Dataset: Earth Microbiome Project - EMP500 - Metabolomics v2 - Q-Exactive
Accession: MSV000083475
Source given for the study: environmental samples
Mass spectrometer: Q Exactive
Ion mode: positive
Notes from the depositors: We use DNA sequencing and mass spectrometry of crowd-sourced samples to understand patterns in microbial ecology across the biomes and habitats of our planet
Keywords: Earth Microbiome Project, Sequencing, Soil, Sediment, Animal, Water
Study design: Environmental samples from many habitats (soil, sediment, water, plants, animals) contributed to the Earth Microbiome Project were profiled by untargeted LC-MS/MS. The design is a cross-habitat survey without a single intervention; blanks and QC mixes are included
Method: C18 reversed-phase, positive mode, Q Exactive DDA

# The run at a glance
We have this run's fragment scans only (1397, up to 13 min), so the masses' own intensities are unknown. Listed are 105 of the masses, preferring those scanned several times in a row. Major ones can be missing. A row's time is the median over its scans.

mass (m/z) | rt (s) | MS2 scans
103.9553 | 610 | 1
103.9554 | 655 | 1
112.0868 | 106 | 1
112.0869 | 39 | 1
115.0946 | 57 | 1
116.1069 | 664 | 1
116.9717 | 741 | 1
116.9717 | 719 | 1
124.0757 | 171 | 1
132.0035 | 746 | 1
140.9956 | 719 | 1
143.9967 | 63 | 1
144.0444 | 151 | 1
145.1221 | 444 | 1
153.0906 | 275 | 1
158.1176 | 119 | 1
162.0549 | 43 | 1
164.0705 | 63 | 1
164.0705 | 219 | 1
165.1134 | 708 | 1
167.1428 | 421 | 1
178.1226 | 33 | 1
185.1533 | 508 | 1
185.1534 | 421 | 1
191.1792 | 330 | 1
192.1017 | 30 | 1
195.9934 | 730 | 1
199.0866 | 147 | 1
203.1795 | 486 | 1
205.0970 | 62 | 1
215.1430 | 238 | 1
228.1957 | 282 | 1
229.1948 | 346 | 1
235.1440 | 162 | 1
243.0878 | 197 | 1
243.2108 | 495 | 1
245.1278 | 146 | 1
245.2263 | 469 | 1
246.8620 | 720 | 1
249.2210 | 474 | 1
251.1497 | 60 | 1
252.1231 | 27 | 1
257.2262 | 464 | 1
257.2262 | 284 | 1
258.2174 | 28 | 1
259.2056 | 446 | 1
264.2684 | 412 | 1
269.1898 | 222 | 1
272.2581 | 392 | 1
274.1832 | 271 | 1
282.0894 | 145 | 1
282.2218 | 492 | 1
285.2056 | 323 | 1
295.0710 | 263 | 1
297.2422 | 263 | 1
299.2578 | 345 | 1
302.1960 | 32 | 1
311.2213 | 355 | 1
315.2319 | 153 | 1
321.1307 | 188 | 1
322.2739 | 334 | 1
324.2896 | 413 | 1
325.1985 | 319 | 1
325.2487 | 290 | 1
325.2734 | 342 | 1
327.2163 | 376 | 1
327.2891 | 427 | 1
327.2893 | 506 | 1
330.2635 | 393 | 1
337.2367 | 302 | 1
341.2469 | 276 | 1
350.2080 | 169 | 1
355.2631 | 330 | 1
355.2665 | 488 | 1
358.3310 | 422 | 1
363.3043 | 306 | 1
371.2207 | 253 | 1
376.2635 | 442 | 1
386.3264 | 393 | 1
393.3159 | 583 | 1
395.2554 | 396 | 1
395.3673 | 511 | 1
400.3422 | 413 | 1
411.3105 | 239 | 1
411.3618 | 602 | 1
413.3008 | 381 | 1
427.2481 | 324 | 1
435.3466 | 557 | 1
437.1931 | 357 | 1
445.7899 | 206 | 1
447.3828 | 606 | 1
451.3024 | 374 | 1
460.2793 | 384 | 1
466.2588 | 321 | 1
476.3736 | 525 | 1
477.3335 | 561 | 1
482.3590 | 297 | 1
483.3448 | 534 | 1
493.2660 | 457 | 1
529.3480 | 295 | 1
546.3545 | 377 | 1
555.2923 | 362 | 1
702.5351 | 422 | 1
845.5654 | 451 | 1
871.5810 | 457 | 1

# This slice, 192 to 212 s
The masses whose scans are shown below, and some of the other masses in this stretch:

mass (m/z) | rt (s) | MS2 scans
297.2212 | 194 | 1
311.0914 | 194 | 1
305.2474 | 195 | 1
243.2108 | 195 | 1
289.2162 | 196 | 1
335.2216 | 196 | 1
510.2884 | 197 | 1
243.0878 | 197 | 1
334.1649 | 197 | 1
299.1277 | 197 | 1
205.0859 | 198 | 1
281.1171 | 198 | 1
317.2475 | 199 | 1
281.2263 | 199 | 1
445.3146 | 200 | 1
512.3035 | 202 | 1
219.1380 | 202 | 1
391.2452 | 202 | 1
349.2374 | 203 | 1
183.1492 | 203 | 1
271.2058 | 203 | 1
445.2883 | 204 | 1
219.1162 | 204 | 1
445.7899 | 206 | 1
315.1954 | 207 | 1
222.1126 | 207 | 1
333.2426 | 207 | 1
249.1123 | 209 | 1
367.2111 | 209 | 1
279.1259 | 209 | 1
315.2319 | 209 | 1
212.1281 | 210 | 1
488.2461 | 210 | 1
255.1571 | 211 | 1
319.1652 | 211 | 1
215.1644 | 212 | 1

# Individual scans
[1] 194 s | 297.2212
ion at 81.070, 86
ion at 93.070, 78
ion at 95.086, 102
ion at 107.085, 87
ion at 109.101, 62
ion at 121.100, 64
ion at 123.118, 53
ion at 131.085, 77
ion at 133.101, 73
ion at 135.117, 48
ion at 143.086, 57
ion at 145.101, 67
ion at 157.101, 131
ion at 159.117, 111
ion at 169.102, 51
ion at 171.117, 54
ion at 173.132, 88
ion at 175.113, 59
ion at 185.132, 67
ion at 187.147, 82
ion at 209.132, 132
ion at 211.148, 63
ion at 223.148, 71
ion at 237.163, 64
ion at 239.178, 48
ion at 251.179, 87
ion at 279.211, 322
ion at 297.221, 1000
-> Ion formula C21H29O+; adduct and structure open. Confidence 0.96.
Chance of each structure: C=C1C(=CC=C2CCCC3(C)C(CC)=CCC23)CC(O)CC1O as [M+H-H2O]+ (10%) | CC(O)C1CCC2C3=CC=C4CC(O)CC(O)C4(C)C3CCC21C as [M+H-2H2O]+ (8%) | 16-Dehydropregnenolone, CC(=O)C1=CCC2C3CC=C4CC(O)CCC4(C)C3CCC12C as [M+H-H2O]+ (5%) | other (77%)
Assigned peaks: 81.070: C6H9+ | 93.070: C7H9+ | 95.086: C7H11+ | 107.085: C8H11+ (C13H18O lost) | 109.101: C8H13+ (C13H16O lost) | 123.118: C9H15+ (C12H14O lost) | 131.085: C10H11+ (C11H18O lost) | 133.101: C10H13+ (C11H16O lost) | 135.117: C10H15+ (C11H14O lost) | 143.086: C11H11+ (C10H18O lost) | 145.101: C11H13+ (C10H16O lost) | 157.101: C12H13+ (C9H16O lost) | 159.117: C12H15+ (C9H14O lost) | 171.117: C13H15+ (C8H14O lost) | 173.132: C13H17+ (C8H12O lost) | 185.132: C14H17+ (C7H12O lost) | 187.147: C14H19+ (C7H10O lost) | 209.132: C16H17+ (C5H12O lost) | 211.148: C16H19+ (C5H10O lost) | 223.148: C17H19+ (C4H10O lost) | 237.163: C18H21+ (C3H8O lost) | 251.179: C19H23+ (C2H6O lost) | 279.211: C21H27+ (H2O lost) | 297.221: precursor

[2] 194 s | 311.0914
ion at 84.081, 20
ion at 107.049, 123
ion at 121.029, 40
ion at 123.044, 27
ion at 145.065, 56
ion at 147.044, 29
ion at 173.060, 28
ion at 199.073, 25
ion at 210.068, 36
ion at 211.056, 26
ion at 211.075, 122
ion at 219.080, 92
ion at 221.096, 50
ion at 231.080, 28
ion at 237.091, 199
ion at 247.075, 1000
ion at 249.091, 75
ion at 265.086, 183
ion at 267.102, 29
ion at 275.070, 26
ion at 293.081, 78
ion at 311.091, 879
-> Ion formula C18H15O5+; adduct and structure open. Confidence 1.00.
Assigned peaks: 107.049: C7H7O+ | 121.029: C7H5O2+ (C11H10O3 lost) | 145.065: C10H9O+ (C8H6O4 lost) | 211.075: C14H11O2+ (C4H4O3 lost) | 219.080: C16H11O+ (C2H4O4 lost) | 221.096: C16H13O+ (C2H2O4 lost) | 237.091: C16H13O2+ (C2H2O3 lost) | 247.075: C17H11O2+ (CH2O2 + H2O lost) | 249.091: C17H13O2+ (CH2O3 lost) | 265.086: C17H13O3+ (CH2O2 lost) | 293.081: C18H13O4+ (H2O lost) | 311.091: precursor

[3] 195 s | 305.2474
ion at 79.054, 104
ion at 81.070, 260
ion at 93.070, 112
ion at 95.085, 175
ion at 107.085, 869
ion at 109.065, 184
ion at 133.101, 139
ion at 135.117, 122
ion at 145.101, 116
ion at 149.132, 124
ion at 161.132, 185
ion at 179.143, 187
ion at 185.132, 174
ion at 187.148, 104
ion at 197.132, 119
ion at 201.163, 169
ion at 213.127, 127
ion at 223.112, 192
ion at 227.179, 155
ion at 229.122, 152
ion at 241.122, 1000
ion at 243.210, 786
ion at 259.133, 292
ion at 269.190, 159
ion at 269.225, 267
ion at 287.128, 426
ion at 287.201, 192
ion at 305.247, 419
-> Ion formula C20H33O2+; adduct and structure open. Confidence 0.99.
Chance of each structure for C20H32O2 [M+H]+: Drostanolone, CC1CC2(C)C(CCC3C4CCC(O)C4(C)CCC32)CC1=O (17%) | CC1C=CC(O)C2(C)C1CCC1C3CCC(O)C3(C)CCC12 (9%) | Epimetendiol, CC12C=CC(O)CC1CCC1C2CCC2(C)C1CCC2(C)O (5%) | other (69%)
Assigned peaks: 79.054: C6H7+ | 81.070: C6H9+ | 93.070: C7H9+ | 95.085: C7H11+ | 107.085: C8H11+ (C12H22O2 lost) | 109.065: C7H9O+ (C13H24O lost) | 133.101: C10H13+ (C10H20O2 lost) | 135.117: C10H15+ (C10H18O2 lost) | 145.101: C11H13+ (C9H20O2 lost) | 149.132: C11H17+ (C9H16O2 lost) | 161.132: C12H17+ (C8H16O2 lost) | 179.143: C12H19O+ (C8H14O lost) | 187.148: C14H19+ (C6H14O2 lost) | 201.163: C15H21+ (C5H12O2 lost) | 227.179: C17H23+ | 243.210: C18H27+ (C2H6O2 lost) | 269.225: C20H29+ (2 H2O lost) | 305.247: precursor

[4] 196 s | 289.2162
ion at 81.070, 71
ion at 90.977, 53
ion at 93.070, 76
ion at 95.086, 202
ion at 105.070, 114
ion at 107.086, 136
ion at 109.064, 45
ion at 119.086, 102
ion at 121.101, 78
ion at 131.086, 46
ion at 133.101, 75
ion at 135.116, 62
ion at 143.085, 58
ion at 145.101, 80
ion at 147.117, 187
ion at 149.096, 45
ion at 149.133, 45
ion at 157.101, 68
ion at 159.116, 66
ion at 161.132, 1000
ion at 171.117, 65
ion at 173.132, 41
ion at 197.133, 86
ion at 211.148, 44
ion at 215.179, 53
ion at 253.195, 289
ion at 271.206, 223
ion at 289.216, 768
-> Ion formula C19H29O2+; adduct and structure open. Confidence 1.00.
Assigned peaks: 81.070: C6H9+ | 93.070: C7H9+ (C12H20O2 lost) | 95.086: C7H11+ (C12H18O2 lost) | 105.070: C8H9+ (C11H20O2 lost) | 107.086: C8H11+ (C11H18O2 lost) | 109.064: C7H9O+ (C12H20O lost) | 119.086: C9H11+ (C10H18O2 lost) | 131.086: C10H11+ (C9H18O2 lost) | 133.101: C10H13+ (C9H16O2 lost) | 135.116: C10H15+ (C9H14O2 lost) | 143.085: C11H11+ (C8H18O2 lost) | 145.101: C11H13+ (C8H16O2 lost) | 147.117: C11H15+ (C8H14O2 lost) | 149.096: C10H13O+ (C9H16O lost) | 149.133: C11H17+ (C8H12O2 lost) | 157.101: C12H13+ (C7H16O2 lost) | 159.116: C12H15+ (C7H14O2 lost) | 161.132: C12H17+ (C7H12O2 lost) | 171.117: C13H15+ (C6H14O2 lost) | 173.132: C13H17+ (C6H12O2 lost) | 211.148: C16H19+ | 215.179: C16H23+ (C3H6O2 lost) | 253.195: C19H25+ (2 H2O lost) | 271.206: C19H27O+ (H2O lost) | 289.216: precursor

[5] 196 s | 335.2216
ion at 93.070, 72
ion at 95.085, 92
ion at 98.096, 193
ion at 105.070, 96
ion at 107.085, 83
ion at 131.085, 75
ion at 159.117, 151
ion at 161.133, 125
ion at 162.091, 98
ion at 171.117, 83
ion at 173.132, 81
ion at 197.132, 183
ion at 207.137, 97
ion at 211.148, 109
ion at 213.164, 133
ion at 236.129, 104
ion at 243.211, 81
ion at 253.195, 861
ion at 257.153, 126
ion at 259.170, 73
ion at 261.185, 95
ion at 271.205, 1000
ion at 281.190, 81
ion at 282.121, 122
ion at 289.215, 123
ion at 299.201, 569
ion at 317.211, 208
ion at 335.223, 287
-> Ion formula C20H31O4+; adduct and structure open. Confidence 0.99.
Assigned peaks: 93.070: C7H9+ | 95.085: C7H11+ | 105.070: C8H9+ | 107.085: C8H11+ | 131.085: C10H11+ | 159.117: C12H15+ (C8H16O4 lost) | 161.133: C12H17+ (C8H14O4 lost) | 171.117: C13H15+ (C7H16O4 lost) | 173.132: C13H17+ (C7H14O4 lost) | 207.137: C13H19O2+ (C7H12O2 lost) | 213.164: C16H21+ (C4H10O4 lost) | 243.211: C18H27+ (C2H4O4 lost) | 253.195: C19H25+ | 257.153: C17H21O2+ | 259.170: C17H23O2+ (C3H8O2 lost) | 261.185: C17H25O2+ (C3H6O2 lost) | 271.205: C19H27O+ (CH2O2 + H2O lost) | 281.190: C20H25O+ (3 H2O lost) | 299.201: C20H27O2+ (2 H2O lost) | 317.211: C20H29O3+ (H2O lost) | 335.223: precursor

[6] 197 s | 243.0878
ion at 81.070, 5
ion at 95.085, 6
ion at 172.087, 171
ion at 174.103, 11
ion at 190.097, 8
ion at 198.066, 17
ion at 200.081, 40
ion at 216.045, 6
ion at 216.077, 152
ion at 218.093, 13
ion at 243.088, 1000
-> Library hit: lumichrome; C12H10N4O2; [M+H]+; n1c2cc(C)c(C)cc2nc2nc(O)nc(O)c12. Compound class: Organoheterocyclic compounds / Pteridines and derivatives.
Assigned peaks: 172.087: C10H10N3+ (C2HNO2 lost) | 198.066: C11H8N3O+ (CH3NO lost) | 200.081: C11H10N3O+ (HNCO lost) | 216.077: C11H10N3O2+ (HCN lost) | 243.088: precursor

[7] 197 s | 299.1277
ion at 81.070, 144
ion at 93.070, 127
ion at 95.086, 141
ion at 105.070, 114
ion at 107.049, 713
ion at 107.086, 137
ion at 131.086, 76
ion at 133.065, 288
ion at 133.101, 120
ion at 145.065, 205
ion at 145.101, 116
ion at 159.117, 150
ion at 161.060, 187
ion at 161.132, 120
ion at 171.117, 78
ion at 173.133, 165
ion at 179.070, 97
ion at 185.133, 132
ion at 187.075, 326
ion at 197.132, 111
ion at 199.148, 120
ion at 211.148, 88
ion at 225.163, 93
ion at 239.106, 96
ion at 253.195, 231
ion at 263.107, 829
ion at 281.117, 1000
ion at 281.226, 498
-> Ion formula C18H19O4+; adduct and structure open. Confidence 1.00.
Assigned peaks: 81.070: C6H9+ | 93.070: C7H9+ | 95.086: C7H11+ | 105.070: C8H9+ (C10H10O4 lost) | 107.049: C7H7O+ (C11H12O3 lost) | 107.086: C8H11+ (C10H8O4 lost) | 131.086: C10H11+ (C8H8O4 lost) | 133.065: C9H9O+ (C9H10O3 lost) | 133.101: C10H13+ (C8H6O4 lost) | 145.065: C10H9O+ (C8H10O3 lost) | 145.101: C11H13+ (C7H6O4 lost) | 159.117: C12H15+ (C6H4O4 lost) | 161.060: C10H9O2+ (C8H10O2 lost) | 171.117: C13H15+ (C5H4O4 lost) | 179.070: C10H11O3+ (C8H8O lost) | 185.133: C14H17+ (C4H2O4 lost) | 187.075: C12H11O2+ (C6H8O2 lost) | 197.132: C15H17+ (C3H2O4 lost) | 199.148: C15H19+ (C3O4 lost) | 211.148: C16H19+ (C2O4 lost) | 239.106: C16H15O2+ (C2H4O2 lost) | 263.107: C18H15O2+ (2 H2O lost) | 281.117: C18H17O3+ (H2O lost)

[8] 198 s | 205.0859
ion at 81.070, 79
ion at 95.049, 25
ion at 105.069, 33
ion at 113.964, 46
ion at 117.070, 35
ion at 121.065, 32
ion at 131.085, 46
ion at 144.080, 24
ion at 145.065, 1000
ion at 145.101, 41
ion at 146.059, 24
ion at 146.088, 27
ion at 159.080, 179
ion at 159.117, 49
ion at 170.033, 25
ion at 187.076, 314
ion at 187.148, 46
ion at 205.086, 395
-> Ion formula C12H13O3+; adduct and structure open. Confidence 1.00.
Assigned peaks: 81.070: C6H9+ (C6H4O3 lost) | 131.085: C10H11+ (C2H2O3 lost) | 145.065: C10H9O+ (C2H4O2 lost) | 159.080: C11H11O+ (CH2O2 lost) | 187.076: C12H11O2+ (H2O lost) | 205.086: precursor

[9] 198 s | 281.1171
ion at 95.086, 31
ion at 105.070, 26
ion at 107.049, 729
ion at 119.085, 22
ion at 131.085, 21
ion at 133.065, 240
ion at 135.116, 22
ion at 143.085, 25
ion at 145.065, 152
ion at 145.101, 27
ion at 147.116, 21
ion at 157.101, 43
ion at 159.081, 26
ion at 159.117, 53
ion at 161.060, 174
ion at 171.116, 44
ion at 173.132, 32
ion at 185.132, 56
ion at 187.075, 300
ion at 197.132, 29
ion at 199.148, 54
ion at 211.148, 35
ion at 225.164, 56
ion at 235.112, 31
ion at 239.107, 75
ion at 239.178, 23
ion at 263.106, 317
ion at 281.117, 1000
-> Ion formula C18H17O3+; adduct and structure open. Confidence 1.00.
Assigned peaks: 95.086: C7H11+ (C11H6O3 lost) | 107.049: C7H7O+ (C11H10O2 lost) | 133.065: C9H9O+ (C9H8O2 lost) | 145.065: C10H9O+ (C8H8O2 lost) | 157.101: C12H13+ (C6H4O3 lost) | 161.060: C10H9O2+ (C8H8O lost) | 187.075: C12H11O2+ (C6H6O lost) | 235.112: C17H15O+ (CH2O2 lost) | 239.107: C16H15O2+ (C2H2O lost) | 263.106: C18H15O2+ (H2O lost) | 281.117: precursor

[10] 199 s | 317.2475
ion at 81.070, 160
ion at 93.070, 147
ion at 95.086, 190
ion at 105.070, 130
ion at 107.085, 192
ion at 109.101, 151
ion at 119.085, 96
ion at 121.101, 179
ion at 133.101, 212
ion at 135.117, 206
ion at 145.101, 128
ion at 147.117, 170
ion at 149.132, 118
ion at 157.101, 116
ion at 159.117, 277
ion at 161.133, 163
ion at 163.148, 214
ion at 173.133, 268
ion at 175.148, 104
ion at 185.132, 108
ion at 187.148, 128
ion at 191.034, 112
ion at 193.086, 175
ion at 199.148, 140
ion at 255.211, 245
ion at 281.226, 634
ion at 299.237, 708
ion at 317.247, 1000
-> C21H33O2+; most likely C21H32O2 as [M+H]+. No structure assigned. Confidence 0.87. Likely class: Steroids and steroid derivatives.
Chance of each structure for C21H32O2 [M+H]+: 5beta-pregnan-3,20-dione, CC(=O)C1CCC2C3CCC4CC(=O)CCC4(C)C3CCC12C (21%) | CC1OCC23CCC4C(CC=C5CC(O)CCC54C)C2CCC13 (4%) | CC(=O)C1CCC2C3CC=C4CC(O)CC(C)C4C3CCC12C (3%) | CC(=O)C1CCC2(C)C(CCC3C4CCC(=O)C4(C)CCC32)C1 (3%) | other (69%)
Assigned peaks: 81.070: C6H9+ | 93.070: C7H9+ | 95.086: C7H11+ | 105.070: C8H9+ | 107.085: C8H11+ | 109.101: C8H13+ | 119.085: C9H11+ (C12H22O2 lost) | 133.101: C10H13+ (C11H20O2 lost) | 135.117: C10H15+ (C11H18O2 lost) | 145.101: C11H13+ (C10H20O2 lost) | 147.117: C11H15+ (C10H18O2 lost) | 149.132: C11H17+ (C10H16O2 lost) | 157.101: C12H13+ (C9H20O2 lost) | 159.117: C12H15+ (C9H18O2 lost) | 161.133: C12H17+ (C9H16O2 lost) | 163.148: C12H19+ (C9H14O2 lost) | 173.133: C13H17+ (C8H16O2 lost) | 175.148: C13H19+ (C8H14O2 lost) | 185.132: C14H17+ (C7H16O2 lost) | 187.148: C14H19+ (C7H14O2 lost) | 199.148: C15H19+ (C6H14O2 lost) | 255.211: C19H27+ (C2H6O2 lost) | 281.226: C21H29+ (2 H2O lost) | 299.237: C21H31O+ (H2O lost) | 317.247: precursor

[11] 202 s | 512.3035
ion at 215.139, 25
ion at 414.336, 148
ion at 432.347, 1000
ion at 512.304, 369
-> Ion formula probably C27H46NO6S+. Confidence 0.87. Likely class: Steroids and steroid derivatives.
Assigned peaks: 414.336: C27H44NO2+ (H2O4S lost) | 432.347: C27H46NO3+ (SO3 lost) | 512.304: precursor

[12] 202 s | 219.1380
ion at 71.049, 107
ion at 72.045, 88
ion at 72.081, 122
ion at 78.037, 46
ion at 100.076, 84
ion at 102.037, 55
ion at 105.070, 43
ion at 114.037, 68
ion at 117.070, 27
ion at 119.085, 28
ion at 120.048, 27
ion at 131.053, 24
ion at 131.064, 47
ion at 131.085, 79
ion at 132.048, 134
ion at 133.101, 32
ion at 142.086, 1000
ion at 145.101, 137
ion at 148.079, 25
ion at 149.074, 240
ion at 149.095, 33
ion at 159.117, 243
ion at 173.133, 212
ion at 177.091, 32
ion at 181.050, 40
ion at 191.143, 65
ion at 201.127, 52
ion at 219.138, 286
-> Ion formula C14H19O2+; adduct and structure open. Some main peaks are unassigned, so the spectrum may be mixed.

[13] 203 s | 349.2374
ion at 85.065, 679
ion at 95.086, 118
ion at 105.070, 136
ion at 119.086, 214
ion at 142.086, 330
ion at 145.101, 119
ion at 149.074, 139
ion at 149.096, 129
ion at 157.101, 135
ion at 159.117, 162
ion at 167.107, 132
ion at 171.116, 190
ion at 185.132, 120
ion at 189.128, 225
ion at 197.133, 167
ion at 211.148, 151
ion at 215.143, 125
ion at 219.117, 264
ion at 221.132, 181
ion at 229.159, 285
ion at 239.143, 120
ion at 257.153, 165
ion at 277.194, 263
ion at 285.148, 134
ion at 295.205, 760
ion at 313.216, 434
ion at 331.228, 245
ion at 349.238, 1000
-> C21H33O4+; most likely C21H32O4 as [M+H]+. No structure assigned. Confidence 0.76. Likely class: Steroids and steroid derivatives.
Assigned peaks: 85.065: C5H9O+ | 95.086: C7H11+ | 105.070: C8H9+ | 119.086: C9H11+ | 145.101: C11H13+ | 149.096: C10H13O+ | 157.101: C12H13+ (C9H20O4 lost) | 159.117: C12H15+ (C9H18O4 lost) | 167.107: C10H15O2+ (C11H18O2 lost) | 171.116: C13H15+ (C8H18O4 lost) | 185.132: C14H17+ (C7H16O4 lost) | 189.128: C13H17O+ (C8H16O3 lost) | 215.143: C15H19O+ (C6H14O3 lost) | 229.159: C16H21O+ (C5H12O3 lost) | 277.194: C21H25+ | 295.205: C21H27O+ (3 H2O lost) | 313.216: C21H29O2+ (2 H2O lost) | 331.228: C21H31O3+ (H2O lost) | 349.238: precursor

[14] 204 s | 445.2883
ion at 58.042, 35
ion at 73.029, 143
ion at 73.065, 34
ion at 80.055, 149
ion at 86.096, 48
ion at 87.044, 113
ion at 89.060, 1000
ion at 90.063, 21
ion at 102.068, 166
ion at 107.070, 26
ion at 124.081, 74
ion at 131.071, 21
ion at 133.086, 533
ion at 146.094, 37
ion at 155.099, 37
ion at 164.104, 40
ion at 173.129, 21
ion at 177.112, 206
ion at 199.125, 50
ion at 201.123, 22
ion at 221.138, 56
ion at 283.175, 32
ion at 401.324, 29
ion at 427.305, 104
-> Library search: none. No formula scored well. Small ions: 133.086 C6H13O3+, 89.060 C4H9O2+, 87.044 C4H7O2+, 73.029 C3H5O2+.

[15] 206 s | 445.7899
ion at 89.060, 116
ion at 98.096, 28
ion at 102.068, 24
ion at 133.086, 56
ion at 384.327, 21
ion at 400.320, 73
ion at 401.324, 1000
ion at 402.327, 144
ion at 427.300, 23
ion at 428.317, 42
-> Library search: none. No formula scored well. Small ions: 133.086 C6H13O3+, 89.060 C4H9O2+.

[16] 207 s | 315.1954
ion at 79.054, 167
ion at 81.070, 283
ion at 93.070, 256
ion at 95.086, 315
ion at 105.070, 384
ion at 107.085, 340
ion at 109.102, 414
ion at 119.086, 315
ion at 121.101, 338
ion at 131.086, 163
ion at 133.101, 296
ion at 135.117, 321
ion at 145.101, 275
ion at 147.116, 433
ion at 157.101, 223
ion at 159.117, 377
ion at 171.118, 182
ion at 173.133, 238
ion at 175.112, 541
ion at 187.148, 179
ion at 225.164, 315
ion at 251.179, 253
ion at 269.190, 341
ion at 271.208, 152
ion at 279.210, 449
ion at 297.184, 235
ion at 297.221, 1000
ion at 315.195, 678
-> Ion formula C20H27O3+; adduct and structure open. Possibly formed in the source. Confidence 1.00.
Assigned peaks: 79.054: C6H7+ | 81.070: C6H9+ | 93.070: C7H9+ | 95.086: C7H11+ | 105.070: C8H9+ | 107.085: C8H11+ | 109.102: C8H13+ | 119.086: C9H11+ (C11H16O3 lost) | 131.086: C10H11+ (C10H16O3 lost) | 133.101: C10H13+ (C10H14O3 lost) | 135.117: C10H15+ (C10H12O3 lost) | 145.101: C11H13+ (C9H14O3 lost) | 147.116: C11H15+ (C9H12O3 lost) | 157.101: C12H13+ (C8H14O3 lost) | 159.117: C12H15+ (C8H12O3 lost) | 171.118: C13H15+ (C7H12O3 lost) | 173.133: C13H17+ (C7H10O3 lost) | 175.112: C12H15O+ (C8H12O2 lost) | 187.148: C14H19+ (C6H8O3 lost) | 225.164: C17H21+ (C3H6O3 lost) | 251.179: C19H23+ (CH2O2 + H2O lost) | 269.190: C19H25O+ (CH2O2 lost) | 297.184: C20H25O2+ (H2O lost) | 315.195: precursor

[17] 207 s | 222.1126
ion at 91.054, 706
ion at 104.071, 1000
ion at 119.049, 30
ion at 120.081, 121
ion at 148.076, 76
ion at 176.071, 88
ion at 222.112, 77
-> [M+H]+ of C12H15NO3, probably ethyl 2-[(2-phenylacetyl)amino]acetate, CCOC(=O)CNC(=O)Cc1ccccc1. Confidence 0.72. Likely class: Carboxylic acids and derivatives.
Chance of each structure for C12H15NO3 [M+H]+: ethyl 2-[(2-phenylacetyl)amino]acetate, CCOC(=O)CNC(=O)Cc1ccccc1 (72%) | other (28%)
Assigned peaks: 91.054: C7H7+ benzyl/tropylium | 104.071: C4H10NO2+ (*NCC(=O)OCC) | 120.081: C8H10N+ (C4H6O3 lost) | 148.076: C9H10NO+ (*CNC(=O)Cc1ccccc1) | 176.071: C10H10NO2+ (C2H6O lost) | 222.112: precursor

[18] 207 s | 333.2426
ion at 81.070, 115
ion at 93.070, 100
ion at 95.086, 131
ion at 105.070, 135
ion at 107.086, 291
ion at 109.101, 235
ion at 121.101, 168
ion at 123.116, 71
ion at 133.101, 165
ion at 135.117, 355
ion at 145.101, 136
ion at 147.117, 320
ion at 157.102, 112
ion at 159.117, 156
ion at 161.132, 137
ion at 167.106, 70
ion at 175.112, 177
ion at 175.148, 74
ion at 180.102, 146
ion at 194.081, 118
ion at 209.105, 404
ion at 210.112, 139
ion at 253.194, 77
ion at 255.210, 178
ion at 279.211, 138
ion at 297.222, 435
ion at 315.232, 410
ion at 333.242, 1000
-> [M+H]+ of C21H32O3; probably Alfaxalone, CC(=O)C1CCC2C3CCC4CC(O)CCC4(C)C3C(=O)CC12C or a near isomer. Confidence 0.83. Likely class: Steroids and steroid derivatives.
Chance of each structure for C21H32O3 [M+H]+: Alfaxalone, CC(=O)C1CCC2C3CCC4CC(O)CCC4(C)C3C(=O)CC12C (48%) | CC(=O)C1=CC(O)C2C3CCC4CC(O)CCC4(C)C3CCC12C (15%) | CC(=O)C12OC1CC1C3CCC4CC(O)CCC4(C)C3CCC12C (7%) | CC12CC(=O)C3C(CCC4CCCCC43C)C1CCC2C(=O)CO (4%) | CC(=O)C1CCC2C3CCC4CCC(O)CC4(C)C3C(=O)CC12C (4%) | other (22%)
Assigned peaks: 81.070: C6H9+ | 93.070: C7H9+ | 95.086: C7H11+ | 105.070: C8H9+ | 107.086: C8H11+ | 109.101: C8H13+ | 123.116: C9H15+ | 133.101: C10H13+ | 135.117: C10H15+ (C11H18O3 lost) | 145.101: C11H13+ (C10H20O3 lost) | 147.117: C11H15+ (C10H18O3 lost) | 157.102: C12H13+ (C9H20O3 lost) | 159.117: C12H15+ (C9H18O3 lost) | 161.132: C12H17+ (C9H16O3 lost) | 167.106: C10H15O2+ (C11H18O lost) | 175.112: C12H15O+ (C9H18O2 lost) | 175.148: C13H19+ (C8H14O3 lost) | 253.194: C19H25+ | 255.210: C19H27+ (C2H6O3 lost) | 279.211: C21H27+ (3 H2O lost) | 297.222: C21H29O+ (2 H2O lost) | 315.232: C21H31O2+ (H2O lost) | 333.242: precursor

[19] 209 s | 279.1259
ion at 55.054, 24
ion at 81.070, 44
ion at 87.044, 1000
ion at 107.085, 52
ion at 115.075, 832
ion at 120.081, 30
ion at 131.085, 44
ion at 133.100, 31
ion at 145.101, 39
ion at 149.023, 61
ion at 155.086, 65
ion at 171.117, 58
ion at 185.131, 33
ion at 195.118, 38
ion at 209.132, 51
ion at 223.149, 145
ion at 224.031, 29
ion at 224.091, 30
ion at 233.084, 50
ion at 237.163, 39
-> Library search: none. Candidate ion formulas, none certain: C12H23O5S+, score 0.21. Small ions: 155.086 C12H11+, 115.075 C6H11O2+, 107.085 C8H11+, 87.044 C4H7O2+.

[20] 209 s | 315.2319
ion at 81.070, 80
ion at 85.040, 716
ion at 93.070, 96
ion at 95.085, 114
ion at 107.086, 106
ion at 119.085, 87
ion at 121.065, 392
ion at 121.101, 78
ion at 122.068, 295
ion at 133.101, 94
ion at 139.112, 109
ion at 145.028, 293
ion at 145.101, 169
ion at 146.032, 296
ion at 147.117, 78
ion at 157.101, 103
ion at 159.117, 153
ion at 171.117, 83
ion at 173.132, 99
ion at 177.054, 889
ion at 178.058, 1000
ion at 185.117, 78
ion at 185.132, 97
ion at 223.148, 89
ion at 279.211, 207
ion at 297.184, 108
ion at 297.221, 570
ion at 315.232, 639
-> Ion formula C21H31O2+; adduct and structure open. A better scan would help confirm this.

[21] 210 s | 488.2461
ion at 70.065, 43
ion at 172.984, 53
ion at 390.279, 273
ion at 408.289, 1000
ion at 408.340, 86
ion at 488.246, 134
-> Ion formula probably C27H38NO5S+. Confidence 0.64.
Assigned peaks: 70.065: C4H8N+ | 390.279: C27H36NO+ (H2O4S lost) | 408.289: C27H38NO2+ (SO3 lost) | 488.246: precursor

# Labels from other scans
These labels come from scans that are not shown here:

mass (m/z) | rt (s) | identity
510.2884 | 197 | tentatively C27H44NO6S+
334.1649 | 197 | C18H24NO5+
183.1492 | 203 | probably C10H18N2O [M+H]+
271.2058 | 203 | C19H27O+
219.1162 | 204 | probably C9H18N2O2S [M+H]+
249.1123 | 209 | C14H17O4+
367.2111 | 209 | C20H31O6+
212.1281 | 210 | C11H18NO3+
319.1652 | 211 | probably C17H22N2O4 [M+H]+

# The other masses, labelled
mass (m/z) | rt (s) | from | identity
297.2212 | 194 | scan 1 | C21H29O+
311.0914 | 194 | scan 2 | C18H15O5+
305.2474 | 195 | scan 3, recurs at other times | C20H33O2+ (perhaps background, or a peak's tail)
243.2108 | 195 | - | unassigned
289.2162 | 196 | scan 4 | C19H29O2+
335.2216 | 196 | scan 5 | C20H31O4+
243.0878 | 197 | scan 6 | putatively lumichrome, C12H10N4O2 [M+H]+
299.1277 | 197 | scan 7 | C18H19O4+
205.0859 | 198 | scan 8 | C12H13O3+
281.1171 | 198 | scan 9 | C18H17O3+
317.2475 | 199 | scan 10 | probably C21H32O2 [M+H]+
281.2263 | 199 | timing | probably [M+H-2H2O]+ of the molecule that gives 317.2475 (C21H32O2)
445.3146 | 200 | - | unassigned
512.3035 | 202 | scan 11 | tentatively C27H46NO6S+
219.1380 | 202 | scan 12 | probably C14H19O2+ (the spectrum may be mixed)
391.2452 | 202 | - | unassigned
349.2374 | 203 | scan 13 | probably C21H32O4 [M+H]+
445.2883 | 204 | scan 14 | unassigned
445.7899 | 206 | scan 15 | unassigned
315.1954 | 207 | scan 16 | C20H27O3+
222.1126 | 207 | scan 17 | likely ethyl 2-[(2-phenylacetyl)amino]acetate, C12H15NO3 [M+H]+
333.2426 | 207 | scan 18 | likely Alfaxalone or an isomer, C21H32O3 [M+H]+
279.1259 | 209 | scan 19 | unassigned
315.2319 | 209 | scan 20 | probably C21H31O2+
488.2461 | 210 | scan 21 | tentatively C27H38NO5S+
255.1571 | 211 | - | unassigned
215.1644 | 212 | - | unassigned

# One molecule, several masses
- At 199 s, 2 masses probably come from one molecule, C21H32O2: 317.2475 [M+H]+ and 281.2263 [M+H-2H2O]+.